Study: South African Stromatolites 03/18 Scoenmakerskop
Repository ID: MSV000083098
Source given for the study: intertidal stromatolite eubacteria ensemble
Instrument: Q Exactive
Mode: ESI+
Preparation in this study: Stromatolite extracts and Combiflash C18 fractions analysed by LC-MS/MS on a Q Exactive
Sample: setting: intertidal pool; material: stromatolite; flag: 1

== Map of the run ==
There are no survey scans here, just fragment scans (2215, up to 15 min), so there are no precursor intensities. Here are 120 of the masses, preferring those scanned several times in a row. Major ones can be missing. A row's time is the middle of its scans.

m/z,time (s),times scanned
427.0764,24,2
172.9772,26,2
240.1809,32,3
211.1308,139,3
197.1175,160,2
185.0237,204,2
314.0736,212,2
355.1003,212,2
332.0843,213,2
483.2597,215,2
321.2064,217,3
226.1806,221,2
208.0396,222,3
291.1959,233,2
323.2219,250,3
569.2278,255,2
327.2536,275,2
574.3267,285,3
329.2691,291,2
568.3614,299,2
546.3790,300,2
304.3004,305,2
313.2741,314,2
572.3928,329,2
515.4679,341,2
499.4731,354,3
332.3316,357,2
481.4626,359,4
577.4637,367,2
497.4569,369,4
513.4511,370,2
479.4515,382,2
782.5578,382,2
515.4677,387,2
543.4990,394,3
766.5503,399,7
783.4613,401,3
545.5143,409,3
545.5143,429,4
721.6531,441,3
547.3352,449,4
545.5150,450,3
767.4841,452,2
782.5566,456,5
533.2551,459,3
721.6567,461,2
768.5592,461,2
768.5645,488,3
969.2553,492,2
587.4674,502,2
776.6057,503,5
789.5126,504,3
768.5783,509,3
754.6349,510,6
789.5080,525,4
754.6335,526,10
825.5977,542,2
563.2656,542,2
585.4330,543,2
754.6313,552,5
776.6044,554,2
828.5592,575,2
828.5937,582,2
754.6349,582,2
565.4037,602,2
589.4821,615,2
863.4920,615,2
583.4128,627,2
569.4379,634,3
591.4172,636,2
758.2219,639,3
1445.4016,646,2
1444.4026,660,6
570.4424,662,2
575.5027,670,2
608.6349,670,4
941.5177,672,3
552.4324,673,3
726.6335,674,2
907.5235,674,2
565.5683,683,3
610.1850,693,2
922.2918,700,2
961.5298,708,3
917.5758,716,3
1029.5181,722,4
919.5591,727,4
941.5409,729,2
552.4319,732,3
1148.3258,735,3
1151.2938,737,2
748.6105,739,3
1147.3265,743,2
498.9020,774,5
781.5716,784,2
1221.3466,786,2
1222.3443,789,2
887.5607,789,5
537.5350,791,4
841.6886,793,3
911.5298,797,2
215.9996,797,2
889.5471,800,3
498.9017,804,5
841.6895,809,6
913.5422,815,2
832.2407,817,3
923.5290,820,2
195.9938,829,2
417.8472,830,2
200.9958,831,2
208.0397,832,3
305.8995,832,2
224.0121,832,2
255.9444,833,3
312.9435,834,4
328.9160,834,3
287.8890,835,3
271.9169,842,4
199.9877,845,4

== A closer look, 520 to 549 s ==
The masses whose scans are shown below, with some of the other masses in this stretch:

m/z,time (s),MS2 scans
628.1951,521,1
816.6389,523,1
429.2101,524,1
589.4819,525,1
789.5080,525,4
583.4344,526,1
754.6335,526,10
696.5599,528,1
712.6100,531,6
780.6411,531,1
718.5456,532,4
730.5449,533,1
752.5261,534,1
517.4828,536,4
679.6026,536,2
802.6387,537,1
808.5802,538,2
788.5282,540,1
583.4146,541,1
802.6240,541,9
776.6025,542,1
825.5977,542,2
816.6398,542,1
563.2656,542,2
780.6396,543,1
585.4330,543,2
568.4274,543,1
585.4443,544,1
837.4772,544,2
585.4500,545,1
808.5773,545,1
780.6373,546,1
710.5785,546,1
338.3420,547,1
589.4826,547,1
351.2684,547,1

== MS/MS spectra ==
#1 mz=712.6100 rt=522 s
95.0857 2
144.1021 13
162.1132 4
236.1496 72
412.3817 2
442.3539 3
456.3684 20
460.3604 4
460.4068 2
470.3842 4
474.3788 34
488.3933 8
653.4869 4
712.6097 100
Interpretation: Fragments are those of a DGTS or DGTA betaine lipid. Mass fits DGTS 32:0, C42H81NO7, as [M+H]+.
Peaks: 144.1021 = C7H14NO2+; 162.1132 = C7H16NO3+; 236.1496 = C10H22NO5+; 456.3684 = C26H50NO5+; 470.3842 = C27H52NO5+; 474.3788 = C26H52NO6+; 488.3933 = C27H54NO6+; 712.6097 = precursor

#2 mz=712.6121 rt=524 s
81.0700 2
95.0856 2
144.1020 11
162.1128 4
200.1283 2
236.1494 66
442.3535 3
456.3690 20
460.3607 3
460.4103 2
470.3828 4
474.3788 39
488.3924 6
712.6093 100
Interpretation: DGTS or DGTA betaine lipid; DGTS 32:0; C42H81NO7; [M+H]+. Only the total of carbons and double bonds is known.
Peaks: 144.1020 = C7H14NO2+; 162.1128 = C7H16NO3+; 236.1494 = C10H22NO5+; 456.3690 = C26H50NO5+; 470.3828 = C27H52NO5+; 474.3788 = C26H52NO6+; 712.6093 = precursor

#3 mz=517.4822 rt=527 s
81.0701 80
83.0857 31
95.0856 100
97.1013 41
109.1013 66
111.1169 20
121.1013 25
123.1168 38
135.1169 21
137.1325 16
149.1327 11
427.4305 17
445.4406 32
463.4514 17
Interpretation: Ion C31H65O5+, likely [M+H]+ of C31H64O5; structure open. Confidence 0.97. Class: Fatty Acyls.
Peaks: 81.0701 = C6H9+; 83.0857 = C6H11+; 95.0856 = C7H11+; 97.1013 = C7H13+; 109.1013 = C8H13+; 111.1169 = C8H15+; 121.1013 = C9H13+; 123.1168 = C9H15+; 135.1169 = C10H15+; 137.1325 = C10H17+; 149.1327 = C11H17+; 427.4305 = C31H55+; 445.4406 = C31H57O+; 463.4514 = C31H59O2+ (3 H2O lost)

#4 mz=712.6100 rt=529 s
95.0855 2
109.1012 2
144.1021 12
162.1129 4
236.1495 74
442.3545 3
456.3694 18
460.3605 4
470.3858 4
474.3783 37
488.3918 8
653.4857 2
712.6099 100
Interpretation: Fragments are those of a DGTS or DGTA betaine lipid. Mass fits DGTS 32:0, C42H81NO7, as [M+H]+.
Peaks: 144.1021 = C7H14NO2+; 162.1129 = C7H16NO3+; 236.1495 = C10H22NO5+; 456.3694 = C26H50NO5+; 470.3858 = C27H52NO5+; 474.3783 = C26H52NO6+; 712.6099 = precursor

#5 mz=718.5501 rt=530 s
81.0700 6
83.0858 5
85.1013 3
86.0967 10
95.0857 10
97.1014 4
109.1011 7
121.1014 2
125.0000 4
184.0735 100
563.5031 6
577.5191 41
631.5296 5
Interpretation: Fragments with one fitting formula: 109.1011 C8H13+, 95.0857 C7H11+, 86.0967 C5H12N+, 83.0858 C6H11+, 81.0700 C6H9+. No formula scored well. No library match.

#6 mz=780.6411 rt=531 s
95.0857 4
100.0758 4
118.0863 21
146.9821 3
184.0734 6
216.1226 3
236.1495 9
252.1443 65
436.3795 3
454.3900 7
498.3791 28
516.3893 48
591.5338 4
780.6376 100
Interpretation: Fragments with one fitting formula: 118.0863 C5H12NO2+, 100.0758 C5H10NO+, 95.0857 C7H11+. No formula scored well. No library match.

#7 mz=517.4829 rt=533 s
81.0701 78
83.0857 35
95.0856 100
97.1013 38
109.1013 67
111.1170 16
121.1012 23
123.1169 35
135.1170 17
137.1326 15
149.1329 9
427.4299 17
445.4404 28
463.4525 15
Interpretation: Ion C31H65O5+, likely [M+H]+ of C31H64O5; structure open. Confidence 0.97.
Peaks: 81.0701 = C6H9+; 83.0857 = C6H11+; 95.0856 = C7H11+; 97.1013 = C7H13+; 109.1013 = C8H13+; 111.1170 = C8H15+; 121.1012 = C9H13+; 123.1169 = C9H15+; 135.1170 = C10H15+; 137.1326 = C10H17+; 149.1329 = C11H17+; 427.4299 = C31H55+; 445.4404 = C31H57O+; 463.4525 = C31H59O2+ (3 H2O lost)

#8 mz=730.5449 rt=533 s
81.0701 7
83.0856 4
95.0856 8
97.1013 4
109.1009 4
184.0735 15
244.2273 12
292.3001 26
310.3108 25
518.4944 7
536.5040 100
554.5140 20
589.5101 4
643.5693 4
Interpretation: Ion C40H76NO10+, likely [M+H]+ of C40H75NO10; structure open. Confidence 0.97. Class: Sphingolipids.
Structure candidates for C40H75NO10 [M+H]+, most likely first: CCCCCCC=CCCCCCCCCCC(O)C(COC1OC(C(=O)O)C(O)C(O)C1O)NC(=O)C(O)CCCCCCCCCCCC, p=45%; other, p=55%
Peaks: 81.0701 = C6H9+; 95.0856 = C7H11+; 109.1009 = C8H13+; 244.2273 = C14H30NO2+; 292.3001 = C20H38N+; 310.3108 = C20H40NO+; 518.4944 = C34H64NO2+; 536.5040 = C34H66NO3+; 554.5140 = C34H68NO4+

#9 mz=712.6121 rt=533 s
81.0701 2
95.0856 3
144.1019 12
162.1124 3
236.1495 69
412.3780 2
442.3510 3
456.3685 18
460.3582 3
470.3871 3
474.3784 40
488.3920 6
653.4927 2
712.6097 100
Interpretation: DGTS or DGTA betaine lipid; DGTS 32:0; C42H81NO7; [M+H]+.
Peaks: 144.1019 = C7H14NO2+; 162.1124 = C7H16NO3+; 236.1495 = C10H22NO5+; 456.3685 = C26H50NO5+; 474.3784 = C26H52NO6+; 712.6097 = precursor

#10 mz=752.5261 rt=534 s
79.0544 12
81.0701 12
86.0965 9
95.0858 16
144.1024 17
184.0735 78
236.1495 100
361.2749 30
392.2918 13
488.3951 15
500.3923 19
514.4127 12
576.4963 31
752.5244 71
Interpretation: Appears at about the same time as scan 8, and the two masses fit one molecule, C40H75NO10, as [M+H]+ there and [M+Na]+ here. From this scan alone: phosphatidylcholine; PC 34:5; C42H74NO8P; [M+H]+.
Peaks: 79.0544 = C6H7+; 81.0701 = C6H9+; 86.0965 = C5H12N+; 95.0858 = C7H11+; 144.1024 = C7H14NO2+; 184.0735 = C5H15NO4P+; 236.1495 = C10H22NO5+; 361.2749 = C23H37O3+; 392.2918 = C20H43NO4P+; 752.5244 = precursor

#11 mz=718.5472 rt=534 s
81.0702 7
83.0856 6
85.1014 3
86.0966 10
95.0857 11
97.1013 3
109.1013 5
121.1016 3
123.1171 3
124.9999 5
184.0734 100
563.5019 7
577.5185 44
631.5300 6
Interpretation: Fragments with one fitting formula: 109.1013 C8H13+, 95.0857 C7H11+, 86.0966 C5H12N+, 83.0856 C6H11+, 81.0702 C6H9+. No formula scored well. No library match.

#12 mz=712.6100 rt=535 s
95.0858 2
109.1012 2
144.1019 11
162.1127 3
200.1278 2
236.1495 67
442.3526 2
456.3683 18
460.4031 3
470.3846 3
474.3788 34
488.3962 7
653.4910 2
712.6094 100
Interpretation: DGTS or DGTA betaine lipid; DGTS 32:0; C42H81NO7; [M+H]+.
Peaks: 144.1019 = C7H14NO2+; 162.1127 = C7H16NO3+; 236.1495 = C10H22NO5+; 456.3683 = C26H50NO5+; 470.3846 = C27H52NO5+; 474.3788 = C26H52NO6+; 488.3962 = C27H54NO6+; 712.6094 = precursor

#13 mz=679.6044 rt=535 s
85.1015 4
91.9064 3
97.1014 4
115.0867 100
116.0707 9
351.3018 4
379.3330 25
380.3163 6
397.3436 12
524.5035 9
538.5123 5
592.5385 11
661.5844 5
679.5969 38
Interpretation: Fragments with one fitting formula: 116.0707 C5H10NO2+, 115.0867 C5H11N2O+. No formula scored well. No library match.

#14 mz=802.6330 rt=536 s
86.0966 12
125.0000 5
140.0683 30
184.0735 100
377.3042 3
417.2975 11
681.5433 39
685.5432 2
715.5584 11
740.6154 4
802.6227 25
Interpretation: PC 37:1, C45H88NO8P, [M+H]+; phosphatidylcholine by its class-specific fragments. Only the total of carbons and double bonds is known.
Peaks: 86.0966 = C5H12N+; 125.0000 = C2H6O4P+; 184.0735 = C5H15NO4P+; 681.5433 = C37H78O8P+

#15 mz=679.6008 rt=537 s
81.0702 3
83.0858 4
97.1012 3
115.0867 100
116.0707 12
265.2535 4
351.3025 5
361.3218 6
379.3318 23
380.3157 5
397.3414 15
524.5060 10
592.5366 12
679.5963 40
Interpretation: Ion C41H79N2O5+, likely [M+H]+ of C41H78N2O5; structure open. Confidence 0.95. Class: Carboxylic acids and derivatives.
Structure candidates for C41H78N2O5 [M+H]+, most likely first: CCCCCCCCC=CCCCCCCCC(=O)OC(CCCCCCCCCCCCCCC)CC(=O)NC(CCCN)C(=O)O (in silico), p=10%; CCCCCCCCC=CCCCCCCCC(=O)OC(CCCCCCCCC)CCCCCCCC(=O)NC(CCCN)C(=O)O, p=10%; other, p=80%
Peaks: 83.0858 = C6H11+; 115.0867 = C5H11N2O+; 116.0707 = C5H10NO2+; 351.3025 = C21H39N2O2+; 361.3218 = C23H41N2O+; 379.3318 = C23H43N2O2+; 380.3157 = C23H42NO3+; 397.3414 = C23H45N2O3+; 524.5060 = C33H66NO3+; 679.5963 = precursor

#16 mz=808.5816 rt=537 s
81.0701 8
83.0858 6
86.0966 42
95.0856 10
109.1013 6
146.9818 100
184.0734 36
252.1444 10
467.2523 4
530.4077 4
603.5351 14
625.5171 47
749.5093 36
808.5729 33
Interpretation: Ion C44H84NNaO8P+, likely [M+Na]+ of C44H84NO8P; structure open. Confidence 0.71.
Peaks: 81.0701 = C6H9+; 83.0858 = C6H11+; 86.0966 = C5H12N+; 95.0856 = C7H11+; 109.1013 = C8H13+; 146.9818 = C2H5NaO4P+; 467.2523 = C23H41NaO6P+; 749.5093 = C41H75NaO8P+ (C3H9N lost)

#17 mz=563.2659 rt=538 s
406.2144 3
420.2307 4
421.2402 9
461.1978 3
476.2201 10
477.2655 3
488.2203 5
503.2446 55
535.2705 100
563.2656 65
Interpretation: Ion formula probably C34H35N4O4+. Confidence 0.82. Class: Tetrapyrroles and derivatives.
Structure candidates for C34H34N4O4 [M+H]+, most likely first: C=CC1=C(C)c2cc3[nH]c(cc4nc(cc5[nH]c(cc1n2)c(C)c5CCC(=O)O)C(CCOC=O)=C4C)c(C)c3C=C, p=17%; other, p=83%
Peaks: 421.2402 = C28H29N4+; 503.2446 = C32H31N4O2+ (C2H4O2 lost); 535.2705 = C33H35N4O3+ (CO lost); 563.2656 = precursor

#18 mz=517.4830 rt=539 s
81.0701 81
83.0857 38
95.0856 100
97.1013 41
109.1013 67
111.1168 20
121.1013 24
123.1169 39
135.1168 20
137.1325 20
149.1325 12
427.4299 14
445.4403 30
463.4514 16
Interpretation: Ion C31H65O5+, likely [M+H]+ of C31H64O5; structure open. Confidence 0.97. Class: Fatty Acyls.
Peaks: 81.0701 = C6H9+; 83.0857 = C6H11+; 95.0856 = C7H11+; 97.1013 = C7H13+; 109.1013 = C8H13+; 111.1168 = C8H15+; 121.1013 = C9H13+; 123.1169 = C9H15+; 135.1168 = C10H15+; 137.1325 = C10H17+; 149.1325 = C11H17+; 427.4299 = C31H55+; 445.4403 = C31H57O+; 463.4514 = C31H59O2+ (3 H2O lost)

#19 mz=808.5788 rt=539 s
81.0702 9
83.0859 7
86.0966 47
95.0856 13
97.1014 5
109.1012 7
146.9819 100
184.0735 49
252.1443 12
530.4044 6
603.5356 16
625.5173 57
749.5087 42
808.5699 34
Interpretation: Ion C44H84NNaO8P+, likely [M+Na]+ of C44H84NO8P; structure open. Confidence 0.71.
Peaks: 81.0702 = C6H9+; 83.0859 = C6H11+; 86.0966 = C5H12N+; 95.0856 = C7H11+; 97.1014 = C7H13+; 109.1012 = C8H13+; 146.9819 = C2H5NaO4P+; 603.5356 = C39H71O4+; 749.5087 = C41H75NaO8P+ (C3H9N lost)

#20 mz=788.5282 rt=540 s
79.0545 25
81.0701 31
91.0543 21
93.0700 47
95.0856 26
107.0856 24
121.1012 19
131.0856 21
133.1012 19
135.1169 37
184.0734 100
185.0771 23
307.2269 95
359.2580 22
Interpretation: Ion formula probably C45H75NO8P+. Confidence 0.75.
Peaks: 79.0545 = C6H7+; 81.0701 = C6H9+; 91.0543 = C7H7+; 93.0700 = C7H9+; 95.0856 = C7H11+; 107.0856 = C8H11+; 121.1012 = C9H13+; 131.0856 = C10H11+; 133.1012 = C10H13+; 135.1169 = C10H15+; 184.0734 = C5H15NO4P+; 307.2269 = C19H31O3+; 359.2580 = C23H35O3+

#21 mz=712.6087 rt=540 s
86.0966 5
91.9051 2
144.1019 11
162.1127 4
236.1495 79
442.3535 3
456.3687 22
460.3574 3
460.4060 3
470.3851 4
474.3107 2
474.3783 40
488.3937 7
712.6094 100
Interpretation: Fragments are those of a DGTS or DGTA betaine lipid. Mass fits DGTS 32:0, C42H81NO7, as [M+H]+. Sum composition; the individual chains are not resolved.
Peaks: 144.1019 = C7H14NO2+; 162.1127 = C7H16NO3+; 236.1495 = C10H22NO5+; 456.3687 = C26H50NO5+; 470.3851 = C27H52NO5+; 474.3783 = C26H52NO6+; 488.3937 = C27H54NO6+; 712.6094 = precursor

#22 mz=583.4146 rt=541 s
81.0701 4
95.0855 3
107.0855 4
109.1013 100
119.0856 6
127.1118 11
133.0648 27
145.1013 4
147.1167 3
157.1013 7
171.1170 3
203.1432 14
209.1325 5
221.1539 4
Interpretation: The ion is C40H55O3+. Confidence 1.00.
Peaks: 81.0701 = C6H9+; 109.1013 = C8H13+; 119.0856 = C9H11+; 127.1118 = C8H15O+; 133.0648 = C9H9O+; 145.1013 = C11H13+; 157.1013 = C12H13+; 203.1432 = C14H19O+; 209.1325 = C16H17+

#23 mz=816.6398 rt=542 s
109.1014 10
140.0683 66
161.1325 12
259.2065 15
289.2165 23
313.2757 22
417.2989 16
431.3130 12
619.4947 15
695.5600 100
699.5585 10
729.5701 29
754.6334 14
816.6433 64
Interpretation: Fragments with one fitting formula: 161.1325 C12H17+, 109.1014 C8H13+. No formula scored well. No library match.

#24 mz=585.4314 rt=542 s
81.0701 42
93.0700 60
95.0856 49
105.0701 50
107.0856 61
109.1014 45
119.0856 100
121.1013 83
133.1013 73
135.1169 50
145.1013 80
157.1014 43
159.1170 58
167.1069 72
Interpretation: C40H56O3, [M+H]+: Antheraxanthin or an isomer (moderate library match). CC(C=CC=C(C)C=CC1=C(C)CC(O)CC1(C)C)=CC=CC=C(C)C=CC=C(C)C=CC12OC1(C)CC(O)CC2(C)C.
Peaks: 93.0700 = C7H9+; 95.0856 = C7H11+; 105.0701 = C8H9+; 107.0856 = C8H11+; 109.1014 = C8H13+; 119.0856 = C9H11+; 121.1013 = C9H13+; 133.1013 = C10H13+; 135.1169 = C10H15+; 145.1013 = C11H13+; 157.1014 = C12H13+; 159.1170 = C12H15+

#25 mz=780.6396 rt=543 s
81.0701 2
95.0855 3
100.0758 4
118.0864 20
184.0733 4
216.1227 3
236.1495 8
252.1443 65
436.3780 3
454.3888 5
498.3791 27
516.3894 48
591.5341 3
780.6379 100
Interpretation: Ion formula probably C46H86NO8+. Confidence 0.62.
Peaks: 95.0855 = C7H11+; 100.0758 = C5H10NO+; 118.0864 = C5H12NO2+; 216.1227 = C10H18NO4+; 236.1495 = C10H22NO5+; 252.1443 = C10H22NO6+; 436.3780 = C27H50NO3+; 454.3888 = C27H52NO4+; 498.3791 = C28H52NO6+; 516.3894 = C28H54NO7+; 591.5341 = C38H71O4+; 780.6379 = precursor

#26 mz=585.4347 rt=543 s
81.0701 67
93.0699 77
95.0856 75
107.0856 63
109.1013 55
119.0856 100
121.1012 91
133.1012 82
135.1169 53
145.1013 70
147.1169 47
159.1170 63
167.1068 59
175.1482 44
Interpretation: Fragments with one fitting formula: 159.1170 C12H15+, 147.1169 C11H15+, 145.1013 C11H13+, 135.1169 C10H15+, 133.1012 C10H13+, 121.1012 C9H13+, 119.0856 C9H11+, 109.1013 C8H13+, 107.0856 C8H11+, 95.0856 C7H11+, 93.0699 C7H9+, 81.0701 C6H9+. Formula candidates: C33H61O8+ 0.25; C37H61O3S+ 0.19. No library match.

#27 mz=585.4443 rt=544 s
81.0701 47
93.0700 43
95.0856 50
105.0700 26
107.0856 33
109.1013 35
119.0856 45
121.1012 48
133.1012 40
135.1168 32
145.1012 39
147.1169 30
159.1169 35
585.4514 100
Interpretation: Fragments with one fitting formula: 159.1169 C12H15+, 147.1169 C11H15+, 145.1012 C11H13+, 135.1168 C10H15+, 133.1012 C10H13+, 121.1012 C9H13+, 119.0856 C9H11+, 109.1013 C8H13+, 107.0856 C8H11+, 105.0700 C8H9+, 95.0856 C7H11+, 93.0700 C7H9+, 81.0701 C6H9+. Formula candidates: C37H62O3P+ 0.09. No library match.

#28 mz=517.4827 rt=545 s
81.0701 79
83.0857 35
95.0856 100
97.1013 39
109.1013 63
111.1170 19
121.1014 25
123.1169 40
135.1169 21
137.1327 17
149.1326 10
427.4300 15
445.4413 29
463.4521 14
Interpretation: Ion C31H65O5+, likely [M+H]+ of C31H64O5; structure open. Confidence 0.97.
Peaks: 81.0701 = C6H9+; 83.0857 = C6H11+; 95.0856 = C7H11+; 97.1013 = C7H13+; 109.1013 = C8H13+; 111.1170 = C8H15+; 121.1014 = C9H13+; 123.1169 = C9H15+; 135.1169 = C10H15+; 137.1327 = C10H17+; 149.1326 = C11H17+; 427.4300 = C31H55+; 445.4413 = C31H57O+; 463.4521 = C31H59O2+ (3 H2O lost)

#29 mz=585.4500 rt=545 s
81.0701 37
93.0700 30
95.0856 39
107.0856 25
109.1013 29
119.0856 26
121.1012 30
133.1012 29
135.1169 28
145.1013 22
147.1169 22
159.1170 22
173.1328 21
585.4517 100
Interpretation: Ion formula probably C37H61O5+.
Peaks: 81.0701 = C6H9+; 93.0700 = C7H9+; 95.0856 = C7H11+; 107.0856 = C8H11+; 109.1013 = C8H13+; 119.0856 = C9H11+; 121.1012 = C9H13+; 133.1012 = C10H13+; 135.1169 = C10H15+; 145.1013 = C11H13+; 147.1169 = C11H15+; 159.1170 = C12H15+; 173.1328 = C13H17+; 585.4517 = precursor

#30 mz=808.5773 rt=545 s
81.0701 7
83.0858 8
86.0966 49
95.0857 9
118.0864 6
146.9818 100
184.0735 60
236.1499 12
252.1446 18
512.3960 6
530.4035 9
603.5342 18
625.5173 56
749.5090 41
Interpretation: Fragments with one fitting formula: 118.0864 C5H12NO2+, 95.0857 C7H11+, 86.0966 C5H12N+, 83.0858 C6H11+, 81.0701 C6H9+. No formula scored well. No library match.

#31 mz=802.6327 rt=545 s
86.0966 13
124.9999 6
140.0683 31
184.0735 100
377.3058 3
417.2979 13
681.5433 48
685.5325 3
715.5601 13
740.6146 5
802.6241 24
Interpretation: [M+H]+ of PC 37:1, C45H88NO8P (rule-based lipid annotation). Sum composition; the individual chains are not resolved.
Peaks: 86.0966 = C5H12N+; 124.9999 = C2H6O4P+; 184.0735 = C5H15NO4P+; 681.5433 = C37H78O8P+; 802.6241 = precursor

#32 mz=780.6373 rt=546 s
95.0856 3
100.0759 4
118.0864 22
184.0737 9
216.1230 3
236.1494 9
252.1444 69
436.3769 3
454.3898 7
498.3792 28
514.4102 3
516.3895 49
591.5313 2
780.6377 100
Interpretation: Ion formula probably C46H86NO8+. Confidence 0.62.
Peaks: 100.0759 = C5H10NO+; 118.0864 = C5H12NO2+; 216.1230 = C10H18NO4+; 236.1494 = C10H22NO5+; 252.1444 = C10H22NO6+; 454.3898 = C27H52NO4+; 498.3792 = C28H52NO6+; 516.3895 = C28H54NO7+; 780.6377 = precursor

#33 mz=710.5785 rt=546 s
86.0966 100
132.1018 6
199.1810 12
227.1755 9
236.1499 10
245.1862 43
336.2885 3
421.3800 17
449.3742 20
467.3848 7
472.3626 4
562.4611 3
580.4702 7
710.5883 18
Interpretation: Ion formula probably C39H76N5O6+. Confidence 0.62.
Structure candidates for C39H72N4O6 [M+NH4]+, most likely first: CCCCCCCCCCCCC1CC(=O)NC(CC(C)C)C(=O)NC(CC(C)C)C(=O)NC(CC(C)C)C(=O)NC(CC(C)C)C(=O)O1 (in silico), p=10%; other, p=90%
Peaks: 86.0966 = C5H12N+; 132.1018 = C6H14NO2+; 199.1810 = C11H23N2O+; 227.1755 = C12H23N2O2+; 245.1862 = C12H25N2O3+; 421.3800 = C26H49N2O2+; 449.3742 = C27H49N2O3+; 467.3848 = C27H51N2O4+; 580.4702 = C33H62N3O5+; 710.5883 = precursor

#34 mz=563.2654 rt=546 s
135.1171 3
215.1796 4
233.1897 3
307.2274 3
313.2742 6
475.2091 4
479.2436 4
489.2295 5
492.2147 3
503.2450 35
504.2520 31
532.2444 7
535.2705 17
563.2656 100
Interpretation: Ion formula probably C34H35N4O4+. This scan alone may not settle the call. Confidence 0.77.
Structure candidates for C34H34N4O4 [M+H]+, most likely first: C=CC1=C(C)c2cc3[nH]c(cc4nc(cc5[nH]c(cc1n2)c(C)c5CCC(=O)O)C(CCOC=O)=C4C)c(C)c3C=C, p=15%; other, p=85%
Peaks: 135.1171 = C10H15+; 215.1796 = C16H23+; 233.1897 = C16H25O+; 479.2436 = C30H31N4O2+ (C4H4O2 lost); 489.2295 = C31H29N4O2+ (C3H6O2 lost); 503.2450 = C32H31N4O2+ (C2H4O2 lost); 535.2705 = C33H35N4O3+ (CO lost); 563.2656 = precursor

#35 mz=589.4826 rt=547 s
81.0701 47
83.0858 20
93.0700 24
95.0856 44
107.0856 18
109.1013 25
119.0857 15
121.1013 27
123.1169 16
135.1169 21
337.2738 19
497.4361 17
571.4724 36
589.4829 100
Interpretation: The ion is C37H65O5+. Confidence 0.95.
Peaks: 81.0701 = C6H9+; 83.0858 = C6H11+; 93.0700 = C7H9+; 95.0856 = C7H11+; 107.0856 = C8H11+; 109.1013 = C8H13+; 119.0857 = C9H11+; 121.1013 = C9H13+; 123.1169 = C9H15+; 135.1169 = C10H15+; 337.2738 = C21H37O3+; 497.4361 = C34H57O2+ (C3H8O3 lost); 571.4724 = C37H63O4+ (H2O lost); 589.4829 = precursor

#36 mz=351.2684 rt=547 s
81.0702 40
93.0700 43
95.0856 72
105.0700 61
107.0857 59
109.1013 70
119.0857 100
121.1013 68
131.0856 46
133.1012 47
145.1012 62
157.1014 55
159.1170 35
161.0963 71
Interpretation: The ion is C25H35O+. Confidence 1.00.
Peaks: 81.0702 = C6H9+; 93.0700 = C7H9+; 95.0856 = C7H11+; 105.0700 = C8H9+; 107.0857 = C8H11+; 109.1013 = C8H13+; 119.0857 = C9H11+; 121.1013 = C9H13+; 131.0856 = C10H11+; 133.1012 = C10H13+; 145.1012 = C11H13+; 157.1014 = C12H13+; 159.1170 = C12H15+; 161.0963 = C11H13O+

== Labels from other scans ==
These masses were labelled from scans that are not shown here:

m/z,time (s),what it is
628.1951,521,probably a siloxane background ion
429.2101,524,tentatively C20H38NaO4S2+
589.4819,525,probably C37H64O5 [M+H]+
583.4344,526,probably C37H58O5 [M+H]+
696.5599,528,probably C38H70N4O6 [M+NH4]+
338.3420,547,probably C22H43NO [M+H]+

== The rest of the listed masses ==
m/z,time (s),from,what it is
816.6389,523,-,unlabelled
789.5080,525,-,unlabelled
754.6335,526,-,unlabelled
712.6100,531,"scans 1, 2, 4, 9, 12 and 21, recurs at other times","DGTS 32:0, C42H81NO7 [M+H]+ (perhaps background, or a peak's tail)"
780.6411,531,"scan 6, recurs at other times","unlabelled (perhaps background, or a peak's tail)"
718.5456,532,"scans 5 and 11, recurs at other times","unlabelled (perhaps background, or a peak's tail)"
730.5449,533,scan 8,probably C40H75NO10 [M+H]+
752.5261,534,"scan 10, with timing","PC 34:5, C42H74NO8P [M+H]+, though it may just be [M+Na]+ of the molecule that gives 730.5449 (C40H75NO10)"
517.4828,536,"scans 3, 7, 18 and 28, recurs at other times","probably C31H64O5 [M+H]+ (perhaps background, or a peak's tail)"
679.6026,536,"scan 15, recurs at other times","probably C41H78N2O5 [M+H]+ (perhaps background, or a peak's tail)"
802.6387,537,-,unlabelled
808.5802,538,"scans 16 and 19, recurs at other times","probably C44H84NO8P [M+Na]+ (perhaps background, or a peak's tail)"
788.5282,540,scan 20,tentatively C45H75NO8P+
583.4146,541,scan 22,C40H55O3+
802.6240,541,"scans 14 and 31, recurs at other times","PC 37:1, C45H88NO8P [M+H]+ (perhaps background, or a peak's tail)"
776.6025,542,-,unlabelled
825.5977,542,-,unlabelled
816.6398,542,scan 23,unlabelled
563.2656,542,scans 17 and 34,tentatively C34H35N4O4+
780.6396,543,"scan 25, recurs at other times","tentatively C46H86NO8+ (perhaps background, or a peak's tail)"
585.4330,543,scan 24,"tentatively Antheraxanthin or an isomer, C40H56O3 [M+H]+"
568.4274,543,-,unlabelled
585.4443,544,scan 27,unlabelled
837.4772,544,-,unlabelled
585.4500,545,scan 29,tentatively C37H61O5+
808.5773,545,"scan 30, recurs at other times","unlabelled (perhaps background, or a peak's tail)"
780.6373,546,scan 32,tentatively C46H86NO8+
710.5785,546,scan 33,tentatively C39H76N5O6+
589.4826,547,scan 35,C37H65O5+
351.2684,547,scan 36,C25H35O+